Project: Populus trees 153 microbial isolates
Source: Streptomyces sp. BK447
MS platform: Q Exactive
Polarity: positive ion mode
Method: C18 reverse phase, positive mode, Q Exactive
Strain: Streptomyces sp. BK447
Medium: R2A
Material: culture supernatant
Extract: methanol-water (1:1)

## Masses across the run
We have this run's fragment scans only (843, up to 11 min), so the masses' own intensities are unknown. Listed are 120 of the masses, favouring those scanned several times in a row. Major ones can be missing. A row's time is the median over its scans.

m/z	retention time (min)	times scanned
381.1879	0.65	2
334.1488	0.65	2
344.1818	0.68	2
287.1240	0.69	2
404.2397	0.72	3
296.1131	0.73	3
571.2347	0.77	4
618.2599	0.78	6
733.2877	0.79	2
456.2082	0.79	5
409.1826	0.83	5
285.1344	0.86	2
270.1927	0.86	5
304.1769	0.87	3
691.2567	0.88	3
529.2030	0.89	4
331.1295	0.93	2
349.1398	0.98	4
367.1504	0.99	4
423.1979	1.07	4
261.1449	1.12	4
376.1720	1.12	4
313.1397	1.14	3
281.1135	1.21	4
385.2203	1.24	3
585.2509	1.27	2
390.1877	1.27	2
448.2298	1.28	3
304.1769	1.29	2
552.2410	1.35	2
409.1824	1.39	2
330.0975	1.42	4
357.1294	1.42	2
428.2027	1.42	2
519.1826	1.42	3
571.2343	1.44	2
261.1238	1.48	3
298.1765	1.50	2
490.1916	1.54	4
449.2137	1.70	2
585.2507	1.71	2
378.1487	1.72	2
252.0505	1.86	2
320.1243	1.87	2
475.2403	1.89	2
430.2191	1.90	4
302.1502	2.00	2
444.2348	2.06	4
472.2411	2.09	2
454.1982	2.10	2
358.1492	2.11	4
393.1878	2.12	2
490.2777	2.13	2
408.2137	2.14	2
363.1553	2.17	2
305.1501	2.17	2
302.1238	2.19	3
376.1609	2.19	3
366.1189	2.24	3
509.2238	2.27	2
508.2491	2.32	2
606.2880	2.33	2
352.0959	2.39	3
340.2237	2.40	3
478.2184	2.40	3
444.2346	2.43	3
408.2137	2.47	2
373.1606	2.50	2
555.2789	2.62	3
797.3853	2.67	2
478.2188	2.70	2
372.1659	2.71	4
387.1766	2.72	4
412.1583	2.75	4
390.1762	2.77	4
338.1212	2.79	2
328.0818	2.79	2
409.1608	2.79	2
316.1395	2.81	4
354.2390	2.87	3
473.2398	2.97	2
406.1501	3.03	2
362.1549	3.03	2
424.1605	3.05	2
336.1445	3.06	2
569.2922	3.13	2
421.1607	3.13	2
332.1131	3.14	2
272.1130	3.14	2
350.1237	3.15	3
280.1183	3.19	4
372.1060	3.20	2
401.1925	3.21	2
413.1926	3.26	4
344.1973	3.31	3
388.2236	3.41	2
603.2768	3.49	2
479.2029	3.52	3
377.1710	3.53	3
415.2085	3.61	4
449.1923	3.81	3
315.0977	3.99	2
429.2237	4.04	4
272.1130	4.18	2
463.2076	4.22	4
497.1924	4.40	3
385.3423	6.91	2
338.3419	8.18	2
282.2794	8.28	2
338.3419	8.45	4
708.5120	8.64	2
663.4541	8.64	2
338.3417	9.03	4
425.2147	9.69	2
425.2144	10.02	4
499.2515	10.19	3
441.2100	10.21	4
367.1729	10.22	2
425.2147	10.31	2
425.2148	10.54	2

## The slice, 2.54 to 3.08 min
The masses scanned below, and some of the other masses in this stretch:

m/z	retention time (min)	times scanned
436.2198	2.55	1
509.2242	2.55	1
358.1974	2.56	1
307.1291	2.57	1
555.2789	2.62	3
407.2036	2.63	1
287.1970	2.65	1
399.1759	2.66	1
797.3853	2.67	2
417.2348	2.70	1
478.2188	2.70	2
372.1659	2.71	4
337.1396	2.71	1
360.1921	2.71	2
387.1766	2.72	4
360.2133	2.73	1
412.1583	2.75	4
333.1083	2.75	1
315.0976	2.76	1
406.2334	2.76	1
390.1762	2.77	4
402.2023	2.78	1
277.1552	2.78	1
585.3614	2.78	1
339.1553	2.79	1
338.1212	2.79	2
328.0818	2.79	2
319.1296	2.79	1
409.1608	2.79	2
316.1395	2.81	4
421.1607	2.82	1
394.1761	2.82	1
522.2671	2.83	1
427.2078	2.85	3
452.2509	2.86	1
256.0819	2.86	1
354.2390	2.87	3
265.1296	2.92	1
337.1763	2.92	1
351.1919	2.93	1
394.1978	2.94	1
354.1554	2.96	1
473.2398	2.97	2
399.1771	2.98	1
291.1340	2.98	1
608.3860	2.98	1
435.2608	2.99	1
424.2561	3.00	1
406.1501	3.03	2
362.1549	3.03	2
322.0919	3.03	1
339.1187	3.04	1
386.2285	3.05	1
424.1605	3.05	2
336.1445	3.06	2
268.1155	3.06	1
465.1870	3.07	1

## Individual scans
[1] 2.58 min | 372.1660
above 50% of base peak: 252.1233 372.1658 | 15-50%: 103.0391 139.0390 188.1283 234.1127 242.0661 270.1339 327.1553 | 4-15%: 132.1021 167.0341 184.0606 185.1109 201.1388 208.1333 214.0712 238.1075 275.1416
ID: Ion C17H26NO8+, likely [M+H]+ of C17H25NO8; structure open. A better scan would help confirm this. Estimated probability 0.80.
Assigned peaks: 372.1658 precursor | 270.1339 C13H20NO5+ | 252.1233 C13H18NO4+ | 242.0661 C10H12NO6+ | 238.1075 C12H16NO4+ | 234.1127 C13H16NO3+ | 214.0712 C9H12NO5+ | 208.1333 C12H18NO2+ | 188.1283 C9H18NO3+ | 184.0606 C8H10NO4+ | 167.0341 C8H7O4+ | 139.0390 C7H7O3+ | 132.1021 C6H14NO2+ | 103.0391 C4H7O3+

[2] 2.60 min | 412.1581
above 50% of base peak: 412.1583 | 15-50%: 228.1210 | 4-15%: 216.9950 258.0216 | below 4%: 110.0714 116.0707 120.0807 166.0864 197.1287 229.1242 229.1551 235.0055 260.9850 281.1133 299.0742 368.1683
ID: Ion C17H27NNaO9+, likely [M+Na]+ of C17H27NO9; structure open. Estimated probability 0.90. Likely class: Carboxylic acids and derivatives. This ion alone may not settle the call.
Assigned peaks: 412.1583 precursor | 368.1683 C16H27NNaO7+ (CO2 lost) | 299.0742 C11H16NaO8+ | 258.0216 C7H9NNaO8+ | 235.0055 C5H8NaO9+ | 228.1210 C9H19NNaO4+ | 216.9950 C5H6NaO8+ | 166.0864 C9H12NO2+ | 116.0707 C5H10NO2+

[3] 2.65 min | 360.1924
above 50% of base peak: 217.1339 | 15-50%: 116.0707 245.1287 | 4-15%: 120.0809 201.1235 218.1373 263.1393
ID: [M+H]+ of C19H25N3O4; probably Pro-Phe-Pro, O=C(NC(Cc1ccccc1)C(=O)N1CCCC1C(=O)O)C1CCCN1 or a near isomer. Estimated probability 0.73. Likely class: Polypeptides.
Assigned peaks: 263.1393 C14H19N2O3+ (C5H7NO lost) | 245.1287 C14H17N2O2+ | 217.1339 C13H17N2O+ | 201.1235 C9H17N2O3+ | 116.0707 C5H10NO2+

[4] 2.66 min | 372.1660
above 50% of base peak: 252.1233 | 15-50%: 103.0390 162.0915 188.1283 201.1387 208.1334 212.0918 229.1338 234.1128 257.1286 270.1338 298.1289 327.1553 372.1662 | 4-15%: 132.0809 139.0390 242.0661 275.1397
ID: Ion C17H26NO8+, likely [M+H]+ of C17H25NO8; structure open. A better scan would help confirm this. Estimated probability 0.85.
Assigned peaks: 372.1662 precursor | 298.1289 C14H20NO6+ (C3H6O2 lost) | 270.1338 C13H20NO5+ | 252.1233 C13H18NO4+ | 242.0661 C10H12NO6+ | 234.1128 C13H16NO3+ | 212.0918 C10H14NO4+ | 208.1334 C12H18NO2+ | 188.1283 C9H18NO3+ | 162.0915 C10H12NO+ | 139.0390 C7H7O3+ | 132.0809 C9H10N+ | 103.0390 C4H7O3+

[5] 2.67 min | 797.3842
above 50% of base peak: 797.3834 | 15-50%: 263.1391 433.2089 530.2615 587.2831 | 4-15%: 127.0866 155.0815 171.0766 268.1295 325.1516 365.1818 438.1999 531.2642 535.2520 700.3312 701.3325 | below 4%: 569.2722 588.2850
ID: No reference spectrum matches. No formula scored well. Small ions: 171.0766 C7H11N2O3+, 155.0815 C7H11N2O2+, 127.0866 C6H11N2O+.

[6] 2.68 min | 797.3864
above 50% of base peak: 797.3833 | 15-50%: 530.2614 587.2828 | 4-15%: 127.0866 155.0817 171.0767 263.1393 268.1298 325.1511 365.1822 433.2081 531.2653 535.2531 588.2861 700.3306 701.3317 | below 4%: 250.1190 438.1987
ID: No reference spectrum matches. No formula scored well. Small ions: 171.0767 C7H11N2O3+, 155.0817 C7H11N2O2+, 127.0866 C6H11N2O+.

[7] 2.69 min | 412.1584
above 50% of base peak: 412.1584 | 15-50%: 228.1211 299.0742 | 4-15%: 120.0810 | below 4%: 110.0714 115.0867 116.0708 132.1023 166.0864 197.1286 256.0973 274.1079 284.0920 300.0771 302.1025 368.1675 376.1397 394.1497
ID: Ion C17H27NNaO9+, likely [M+Na]+ of C17H27NO9; structure open. This ion alone may not settle the call. Estimated probability 0.86.
Assigned peaks: 412.1584 precursor | 368.1675 C16H27NNaO7+ (CO2 lost) | 302.1025 C16H16NO5+ | 299.0742 C11H16NaO8+ | 284.0920 C16H14NO4+ | 274.1079 C15H16NO4+ | 256.0973 C15H14NO3+ | 228.1211 C9H19NNaO4+ | 166.0864 C9H12NO2+ | 132.1023 C6H14NO2+ | 116.0708 C5H10NO2+

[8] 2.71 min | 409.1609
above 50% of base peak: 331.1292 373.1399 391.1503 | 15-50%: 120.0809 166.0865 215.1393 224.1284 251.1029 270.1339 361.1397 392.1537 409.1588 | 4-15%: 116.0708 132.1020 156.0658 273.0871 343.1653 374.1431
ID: [M+H]+ of C19H24N2O8; a weak lead is O=C(O)CCCC(=O)NC(CCC(=O)O)C(=O)NC(Cc1ccccc1)C(=O)O or something close to it. Estimated probability 0.51. Likely class: Carboxylic acids and derivatives. A better scan would help confirm this.
Possible structures for C19H24N2O8 [M+H]+ (probability): O=C(O)CCCC(=O)NC(CCC(=O)O)C(=O)NC(Cc1ccccc1)C(=O)O 0.27 | not listed 0.73
Assigned peaks: 409.1588 precursor | 391.1503 C19H23N2O7+ (H2O lost) | 373.1399 C19H21N2O6+ (2 H2O lost) | 361.1397 C18H21N2O6+ (CH4O2 lost) | 331.1292 C17H19N2O5+ (C2H6O3 lost) | 273.0871 C14H13N2O4+ | 270.1339 C13H20NO5+ | 251.1029 C12H15N2O4+ | 224.1284 C12H18NO3+ | 215.1393 C10H19N2O3+ | 166.0865 C9H12NO2+ | 156.0658 C7H10NO3+ | 132.1020 C6H14NO2+ | 116.0708 C5H10NO2+

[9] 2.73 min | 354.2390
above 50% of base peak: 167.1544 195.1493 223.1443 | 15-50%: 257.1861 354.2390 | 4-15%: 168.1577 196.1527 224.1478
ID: Ion C18H32N3O4+, likely [M+H]+ of C18H31N3O4; structure open. Estimated probability 0.92. Likely class: Carboxylic acids and derivatives.
Assigned peaks: 354.2390 precursor | 257.1861 C13H25N2O3+ (C5H7NO lost) | 223.1443 C12H19N2O2+ | 195.1493 C11H19N2O+ | 167.1544 C10H19N2+

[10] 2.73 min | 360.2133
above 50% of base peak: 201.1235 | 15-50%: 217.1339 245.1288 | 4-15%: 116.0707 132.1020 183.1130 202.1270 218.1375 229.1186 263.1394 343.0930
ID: Ion C16H30N3O6+, likely [M+H]+ of C16H29N3O6; structure open. Estimated probability 0.99.
Assigned peaks: 263.1394 C14H19N2O3+ | 245.1288 C14H17N2O2+ | 229.1186 C10H17N2O4+ | 217.1339 C13H17N2O+ | 201.1235 C9H17N2O3+ | 183.1130 C9H15N2O2+ | 132.1020 C6H14NO2+ | 116.0707 C5H10NO2+

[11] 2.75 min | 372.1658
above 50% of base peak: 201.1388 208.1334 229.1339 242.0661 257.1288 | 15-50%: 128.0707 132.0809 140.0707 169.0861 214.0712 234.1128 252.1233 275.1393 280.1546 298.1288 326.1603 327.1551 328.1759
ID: Ion C17H26NO8+, likely [M+H]+ of C17H25NO8; structure open. A better scan would help confirm this. Estimated probability 0.86.
Assigned peaks: 328.1759 C16H26NO6+ (CO2 lost) | 326.1603 C16H24NO6+ (CH2O2 lost) | 298.1288 C14H20NO6+ (C3H6O2 lost) | 280.1546 C15H22NO4+ (C2H4O4 lost) | 252.1233 C13H18NO4+ | 242.0661 C10H12NO6+ | 234.1128 C13H16NO3+ | 214.0712 C9H12NO5+ | 208.1334 C12H18NO2+ | 169.0861 C9H13O3+ | 140.0707 C7H10NO2+ | 132.0809 C9H10N+ | 128.0707 C6H10NO2+

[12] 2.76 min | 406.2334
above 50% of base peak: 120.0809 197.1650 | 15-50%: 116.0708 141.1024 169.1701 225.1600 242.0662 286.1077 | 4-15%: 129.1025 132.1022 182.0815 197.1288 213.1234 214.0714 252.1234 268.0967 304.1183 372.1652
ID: Ion C21H32N3O5+, likely [M+H]+ of C21H31N3O5; structure open. Estimated probability 0.89.
Assigned peaks: 304.1183 C16H18NO5+ | 252.1234 C13H18NO4+ | 225.1600 C12H21N2O2+ | 214.0714 C9H12NO5+ | 213.1234 C10H17N2O3+ | 197.1650 C11H21N2O+ | 197.1288 C10H17N2O2+ | 182.0815 C9H12NO3+ | 169.1701 C10H21N2+ | 141.1024 C7H13N2O+ | 132.1022 C6H14NO2+ | 129.1025 C6H13N2O+ | 116.0708 C5H10NO2+

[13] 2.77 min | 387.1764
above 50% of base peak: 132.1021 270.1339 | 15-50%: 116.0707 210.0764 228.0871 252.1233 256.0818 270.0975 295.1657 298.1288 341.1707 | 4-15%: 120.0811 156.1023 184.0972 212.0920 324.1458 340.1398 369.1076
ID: Tentative composition C17H27N2O8+. Estimated probability 0.84.
Assigned peaks: 341.1707 C16H25N2O6+ (CH2O2 lost) | 340.1398 C16H22NO7+ (CH5NO lost) | 298.1288 C14H20NO6+ (C3H7NO2 lost) | 295.1657 C15H23N2O4+ (C2H4O4 lost) | 270.1339 C13H20NO5+ | 270.0975 C12H16NO6+ | 256.0818 C11H14NO6+ | 252.1233 C13H18NO4+ | 228.0871 C10H14NO5+ | 212.0920 C10H14NO4+ | 210.0764 C10H12NO4+ | 184.0972 C9H14NO3+ | 156.1023 C8H14NO2+ | 132.1021 C6H14NO2+ | 116.0707 C5H10NO2+

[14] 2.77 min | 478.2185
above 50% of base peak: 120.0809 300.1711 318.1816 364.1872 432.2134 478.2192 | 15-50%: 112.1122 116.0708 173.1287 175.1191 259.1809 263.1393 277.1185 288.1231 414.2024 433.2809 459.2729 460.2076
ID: Ion C23H32N3O8+, likely [M+H]+ of C23H31N3O8; structure open. A better scan would help confirm this. Estimated probability 0.81.
Assigned peaks: 478.2192 precursor | 460.2076 C23H30N3O7+ (H2O lost) | 432.2134 C22H30N3O6+ (CH2O2 lost) | 414.2024 C22H28N3O5+ (CH2O2 + H2O lost) | 364.1872 C18H26N3O5+ | 318.1816 C17H24N3O3+ | 300.1711 C17H22N3O2+ | 288.1231 C16H18NO4+ | 277.1185 C14H17N2O4+ | 263.1393 C14H19N2O3+ | 259.1809 C16H23N2O+ | 173.1287 C8H17N2O2+ | 116.0708 C5H10NO2+ | 112.1122 C7H14N+

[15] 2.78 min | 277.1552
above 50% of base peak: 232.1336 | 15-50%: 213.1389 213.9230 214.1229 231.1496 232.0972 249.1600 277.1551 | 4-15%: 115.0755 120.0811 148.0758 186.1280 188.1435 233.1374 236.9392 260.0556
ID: Composition C15H21N2O3+; not identified further. Estimated probability 0.99.
Assigned peaks: 277.1551 precursor | 249.1600 C14H21N2O2+ (CO lost) | 232.1336 C14H18NO2+ (CH3NO lost) | 232.0972 C13H14NO3+ (C2H7N lost) | 231.1496 C14H19N2O+ (CH2O2 lost) | 214.1229 C14H16NO+ (CH5NO2 lost) | 213.1389 C14H17N2+ (CH2O2 + H2O lost) | 188.1435 C13H18N+ (C2H3NO3 lost) | 186.1280 C13H16N+ (C2H5NO3 lost) | 148.0758 C9H10NO+ | 115.0755 C6H11O2+

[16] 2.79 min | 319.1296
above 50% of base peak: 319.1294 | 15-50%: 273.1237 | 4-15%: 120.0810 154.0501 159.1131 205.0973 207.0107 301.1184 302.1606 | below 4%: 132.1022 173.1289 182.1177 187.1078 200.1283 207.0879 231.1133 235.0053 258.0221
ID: Tentative composition C16H19N2O5+. Possibly formed in the source. Estimated probability 0.68.
Assigned peaks: 319.1294 precursor | 301.1184 C16H17N2O4+ (H2O lost) | 273.1237 C15H17N2O3+ (CH2O2 lost) | 231.1133 C13H15N2O2+ (C3H4O3 lost) | 205.0973 C11H13N2O2+ | 187.1078 C8H15N2O3+ | 182.1177 C10H16NO2+ | 154.0501 C7H8NO3+ | 132.1022 C6H14NO2+

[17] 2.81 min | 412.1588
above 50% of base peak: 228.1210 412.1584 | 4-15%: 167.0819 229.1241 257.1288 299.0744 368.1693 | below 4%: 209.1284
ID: Tentative composition C19H26NO9+. A better scan would help confirm this.

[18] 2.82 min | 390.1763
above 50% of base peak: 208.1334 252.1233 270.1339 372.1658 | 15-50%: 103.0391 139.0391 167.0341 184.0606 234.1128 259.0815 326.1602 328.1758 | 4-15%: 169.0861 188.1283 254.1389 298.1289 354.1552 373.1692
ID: This mass peaks at the same time as that of scan 2, and together they fit one molecule, C17H27NO9, as [M+Na]+ there and [M+H]+ here. That would make the ion C17H28NO9+.
Assigned peaks: 372.1658 C17H26NO8+ (H2O lost) | 354.1552 C17H24NO7+ (2 H2O lost) | 328.1758 C16H26NO6+ (CH2O3 lost) | 326.1602 C16H24NO6+ (CH2O2 + H2O lost) | 298.1289 C14H20NO6+ (C3H8O3 lost) | 270.1339 C13H20NO5+ | 259.0815 C11H15O7+ | 254.1389 C13H20NO4+ | 252.1233 C13H18NO4+ | 208.1334 C12H18NO2+ | 188.1283 C9H18NO3+ | 184.0606 C8H10NO4+ | 169.0861 C9H13O3+ | 167.0341 C8H7O4+ | 139.0391 C7H7O3+ | 103.0391 C4H7O3+

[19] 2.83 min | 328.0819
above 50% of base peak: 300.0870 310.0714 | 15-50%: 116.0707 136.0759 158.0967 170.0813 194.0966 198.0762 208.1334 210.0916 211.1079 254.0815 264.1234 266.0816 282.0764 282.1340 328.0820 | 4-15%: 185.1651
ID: Ion C17H14NO6+, likely [M+H]+ of C17H13NO6; structure open.

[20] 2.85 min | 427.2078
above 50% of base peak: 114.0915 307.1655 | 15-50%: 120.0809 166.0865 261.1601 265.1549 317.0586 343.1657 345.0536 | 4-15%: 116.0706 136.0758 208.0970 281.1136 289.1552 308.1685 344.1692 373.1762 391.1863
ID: Ion C20H31N2O8+, likely [M+H]+ of C20H30N2O8; structure open. Estimated probability 0.91.
Assigned peaks: 391.1863 C20H27N2O6+ (2 H2O lost) | 373.1762 C20H25N2O5+ (3 H2O lost) | 343.1657 C19H23N2O4+ | 307.1655 C16H23N2O4+ | 289.1552 C16H21N2O3+ | 281.1136 C13H17N2O5+ | 265.1549 C14H21N2O3+ | 261.1601 C15H21N2O2+ | 208.0970 C11H14NO3+ | 166.0865 C9H12NO2+ | 136.0758 C8H10NO+ | 116.0706 C5H10NO2+ | 114.0915 C6H12NO+

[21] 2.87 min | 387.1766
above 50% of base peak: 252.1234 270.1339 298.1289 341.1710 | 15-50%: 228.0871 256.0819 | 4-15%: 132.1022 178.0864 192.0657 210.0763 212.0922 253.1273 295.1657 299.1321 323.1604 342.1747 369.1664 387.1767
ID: Ion C17H27N2O8+, likely [M+H]+ of C17H26N2O8; structure open. Estimated probability 0.96. Likely class: Carboxylic acids and derivatives.
Assigned peaks: 387.1767 precursor | 369.1664 C17H25N2O7+ (H2O lost) | 341.1710 C16H25N2O6+ (CH2O2 lost) | 323.1604 C16H23N2O5+ (CH2O2 + H2O lost) | 298.1289 C14H20NO6+ (C3H7NO2 lost) | 295.1657 C15H23N2O4+ (C2H4O4 lost) | 270.1339 C13H20NO5+ | 256.0819 C11H14NO6+ | 252.1234 C13H18NO4+ | 228.0871 C10H14NO5+ | 212.0922 C10H14NO4+ | 210.0763 C10H12NO4+ | 192.0657 C10H10NO3+ | 178.0864 C10H12NO2+ | 132.1022 C6H14NO2+

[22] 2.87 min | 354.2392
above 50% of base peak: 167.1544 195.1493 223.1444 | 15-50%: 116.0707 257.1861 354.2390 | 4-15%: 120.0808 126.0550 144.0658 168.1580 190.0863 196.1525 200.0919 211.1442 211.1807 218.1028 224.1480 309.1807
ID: Ion C18H32N3O4+, likely [M+H]+ of C18H31N3O4; structure open. Estimated probability 0.89. Likely class: Carboxylic acids and derivatives.
Assigned peaks: 354.2390 precursor | 309.1807 C16H25N2O4+ (C2H7N lost) | 257.1861 C13H25N2O3+ (C5H7NO lost) | 223.1444 C12H19N2O2+ | 211.1807 C12H23N2O+ | 211.1442 C11H19N2O2+ | 200.0919 C9H14NO4+ | 195.1493 C11H19N2O+ | 190.0863 C11H12NO2+ | 167.1544 C10H19N2+ | 144.0658 C6H10NO3+ | 126.0550 C6H8NO2+ | 116.0707 C5H10NO2+

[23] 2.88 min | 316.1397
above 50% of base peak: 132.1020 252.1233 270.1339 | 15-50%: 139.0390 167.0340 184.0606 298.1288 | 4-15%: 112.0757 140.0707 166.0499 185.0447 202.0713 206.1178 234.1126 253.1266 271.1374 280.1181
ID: Ion C14H22NO7+, likely [M+H]+ of C14H21NO7; structure open. Estimated probability 0.96. Likely class: Carboxylic acids and derivatives.
Assigned peaks: 298.1288 C14H20NO6+ (H2O lost) | 280.1181 C14H18NO5+ (2 H2O lost) | 270.1339 C13H20NO5+ (CH2O2 lost) | 252.1233 C13H18NO4+ (CH2O2 + H2O lost) | 234.1126 C13H16NO3+ | 206.1178 C12H16NO2+ | 202.0713 C8H12NO5+ | 185.0447 C8H9O5+ | 184.0606 C8H10NO4+ | 167.0340 C8H7O4+ | 166.0499 C8H8NO3+ | 140.0707 C7H10NO2+ | 139.0390 C7H7O3+ | 132.1020 C6H14NO2+ | 112.0757 C6H10NO+

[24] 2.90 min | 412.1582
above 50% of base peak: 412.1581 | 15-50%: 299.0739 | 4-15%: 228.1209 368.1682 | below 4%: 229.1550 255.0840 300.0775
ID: Ion C17H27NNaO9+, likely [M+Na]+ of C17H27NO9; structure open. Estimated probability 0.91. Likely class: Carboxylic acids and derivatives. This ion alone may not settle the call.
Assigned peaks: 412.1581 precursor | 368.1682 C16H27NNaO7+ (CO2 lost) | 299.0739 C11H16NaO8+ | 255.0840 C10H16NaO6+ | 228.1209 C9H19NNaO4+

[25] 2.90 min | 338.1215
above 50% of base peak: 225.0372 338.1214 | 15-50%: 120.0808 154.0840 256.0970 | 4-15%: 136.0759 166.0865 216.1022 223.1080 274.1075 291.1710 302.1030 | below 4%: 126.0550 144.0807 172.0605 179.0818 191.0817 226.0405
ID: Comes out with scan 23, and together they fit one molecule, C14H21NO7, as [M+H]+ there and [M+Na]+ here. So this ion is probably C14H21NNaO7+.
Assigned peaks: 338.1214 precursor | 225.0372 C8H10NaO6+ | 216.1022 C13H14NO2+ | 172.0605 C7H10NO4+ | 166.0865 C9H12NO2+ | 154.0840 C6H13NNaO2+ | 144.0807 C10H10N+ | 136.0759 C8H10NO+ | 126.0550 C6H8NO2+

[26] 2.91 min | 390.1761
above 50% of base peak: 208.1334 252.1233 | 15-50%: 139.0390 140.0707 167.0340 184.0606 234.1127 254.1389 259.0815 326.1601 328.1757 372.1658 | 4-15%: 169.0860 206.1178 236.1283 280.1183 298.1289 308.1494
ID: This mass peaks at the same time as that of scan 2, and the two masses fit one molecule, C17H27NO9, as [M+Na]+ there and [M+H]+ here. The ion is then C17H28NO9+.
Assigned peaks: 372.1658 C17H26NO8+ (H2O lost) | 328.1757 C16H26NO6+ (CH2O3 lost) | 326.1601 C16H24NO6+ (CH2O2 + H2O lost) | 308.1494 C16H22NO5+ | 298.1289 C14H20NO6+ (C3H8O3 lost) | 280.1183 C14H18NO5+ | 259.0815 C11H15O7+ | 254.1389 C13H20NO4+ | 252.1233 C13H18NO4+ | 236.1283 C13H18NO3+ | 208.1334 C12H18NO2+ | 206.1178 C12H16NO2+ | 184.0606 C8H10NO4+ | 169.0860 C9H13O3+ | 167.0340 C8H7O4+ | 140.0707 C7H10NO2+ | 139.0390 C7H7O3+

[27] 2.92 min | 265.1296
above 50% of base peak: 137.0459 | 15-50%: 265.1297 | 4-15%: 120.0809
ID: Tentative composition C12H17N4O3+. Estimated probability 0.52.
Possible structures for C12H16N4O3 [M+H]+ (probability): 9-[3-ethyl-5-(hydroxymethyl)oxolan-2-yl]-1H-purin-6-one, CCC1CC(CO)OC1n1cnc2c(=O)[nH]cnc21 0.12 | not listed 0.88
Assigned peaks: 265.1297 precursor | 137.0459 C5H5N4O+

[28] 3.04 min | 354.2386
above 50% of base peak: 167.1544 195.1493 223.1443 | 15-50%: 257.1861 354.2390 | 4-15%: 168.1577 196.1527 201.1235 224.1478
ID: Ion C18H32N3O4+, likely [M+H]+ of C18H31N3O4; structure open. Estimated probability 0.92. Likely class: Carboxylic acids and derivatives.
Assigned peaks: 354.2390 precursor | 257.1861 C13H25N2O3+ (C5H7NO lost) | 223.1443 C12H19N2O2+ | 201.1235 C9H17N2O3+ | 195.1493 C11H19N2O+ | 167.1544 C10H19N2+

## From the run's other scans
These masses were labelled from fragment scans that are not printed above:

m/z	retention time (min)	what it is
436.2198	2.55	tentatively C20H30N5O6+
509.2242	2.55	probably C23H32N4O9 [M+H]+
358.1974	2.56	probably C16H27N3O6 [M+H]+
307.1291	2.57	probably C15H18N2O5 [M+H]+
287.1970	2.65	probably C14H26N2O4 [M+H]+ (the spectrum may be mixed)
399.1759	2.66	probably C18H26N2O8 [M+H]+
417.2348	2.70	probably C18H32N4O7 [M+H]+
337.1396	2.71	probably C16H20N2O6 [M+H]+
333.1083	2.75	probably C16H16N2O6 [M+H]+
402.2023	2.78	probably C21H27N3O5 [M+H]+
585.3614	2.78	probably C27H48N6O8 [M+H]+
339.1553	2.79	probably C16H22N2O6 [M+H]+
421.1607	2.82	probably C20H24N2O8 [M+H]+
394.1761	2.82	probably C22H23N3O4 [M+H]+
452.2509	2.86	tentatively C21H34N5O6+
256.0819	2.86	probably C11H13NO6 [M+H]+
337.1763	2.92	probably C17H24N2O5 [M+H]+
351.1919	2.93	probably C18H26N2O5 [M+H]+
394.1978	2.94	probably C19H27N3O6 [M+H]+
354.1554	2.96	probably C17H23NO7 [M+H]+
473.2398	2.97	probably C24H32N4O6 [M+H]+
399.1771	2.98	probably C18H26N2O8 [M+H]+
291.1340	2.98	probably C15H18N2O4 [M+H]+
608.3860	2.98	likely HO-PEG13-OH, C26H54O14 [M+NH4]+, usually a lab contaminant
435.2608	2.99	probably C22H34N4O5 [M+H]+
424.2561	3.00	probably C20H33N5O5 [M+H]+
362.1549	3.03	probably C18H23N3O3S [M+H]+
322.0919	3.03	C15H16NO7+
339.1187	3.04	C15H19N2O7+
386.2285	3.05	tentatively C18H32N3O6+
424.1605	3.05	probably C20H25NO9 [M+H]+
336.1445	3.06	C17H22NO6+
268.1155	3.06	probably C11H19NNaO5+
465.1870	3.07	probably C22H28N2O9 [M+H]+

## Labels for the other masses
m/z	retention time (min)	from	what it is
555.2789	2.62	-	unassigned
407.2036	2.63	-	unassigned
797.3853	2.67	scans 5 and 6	unassigned
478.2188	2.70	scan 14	probably C23H31N3O8 [M+H]+
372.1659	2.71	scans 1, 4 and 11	probably C17H25NO8 [M+H]+
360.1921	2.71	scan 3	likely Pro-Phe-Pro or an isomer, C19H25N3O4 [M+H]+
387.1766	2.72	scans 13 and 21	probably C17H26N2O8 [M+H]+
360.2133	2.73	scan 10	probably C16H29N3O6 [M+H]+
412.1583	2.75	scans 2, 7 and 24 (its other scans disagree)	probably C17H27NO9 [M+Na]+
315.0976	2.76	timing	probably [M+H-H2O]+ of the molecule that gives 333.1083 (C16H16N2O6)
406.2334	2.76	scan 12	probably C21H31N3O5 [M+H]+
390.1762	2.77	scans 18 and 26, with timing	probably [M+H]+ of the molecule that gives 412.1583 (C17H27NO9)
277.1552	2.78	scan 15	C15H21N2O3+
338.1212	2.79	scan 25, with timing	probably [M+Na]+ of the molecule that gives 316.1395 (C14H21NO7)
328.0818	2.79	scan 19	probably C17H13NO6 [M+H]+
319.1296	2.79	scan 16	tentatively C16H19N2O5+
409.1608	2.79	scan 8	tentatively O=C(O)CCCC(=O)NC(CCC(=O)O)C(=O)NC(Cc1ccccc1)C(=O)O or an isomer, C19H24N2O8 [M+H]+
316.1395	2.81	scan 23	probably C14H21NO7 [M+H]+
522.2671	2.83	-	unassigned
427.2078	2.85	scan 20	probably C20H30N2O8 [M+H]+
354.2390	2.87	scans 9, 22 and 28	probably C18H31N3O4 [M+H]+
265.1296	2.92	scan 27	tentatively C12H17N4O3+
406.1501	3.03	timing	probably [M+H-H2O]+ of the molecule that gives 424.1605 (C20H25NO9)

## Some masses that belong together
- At 2.75 min, 2 masses probably come from one molecule, C17H27NO9: 412.1583 [M+Na]+ and 390.1762 [M+H]+.
- At 2.75 min, 2 masses probably come from one molecule, C16H16N2O6: 333.1083 [M+H]+ and 315.0976 [M+H-H2O]+.
- At 2.81 min, 2 masses probably come from one molecule, C14H21NO7: 316.1395 [M+H]+ and 338.1212 [M+Na]+.
- At 3.05 min, 2 masses probably come from one molecule, C20H25NO9: 424.1605 [M+H]+ and 406.1501 [M+H-H2O]+.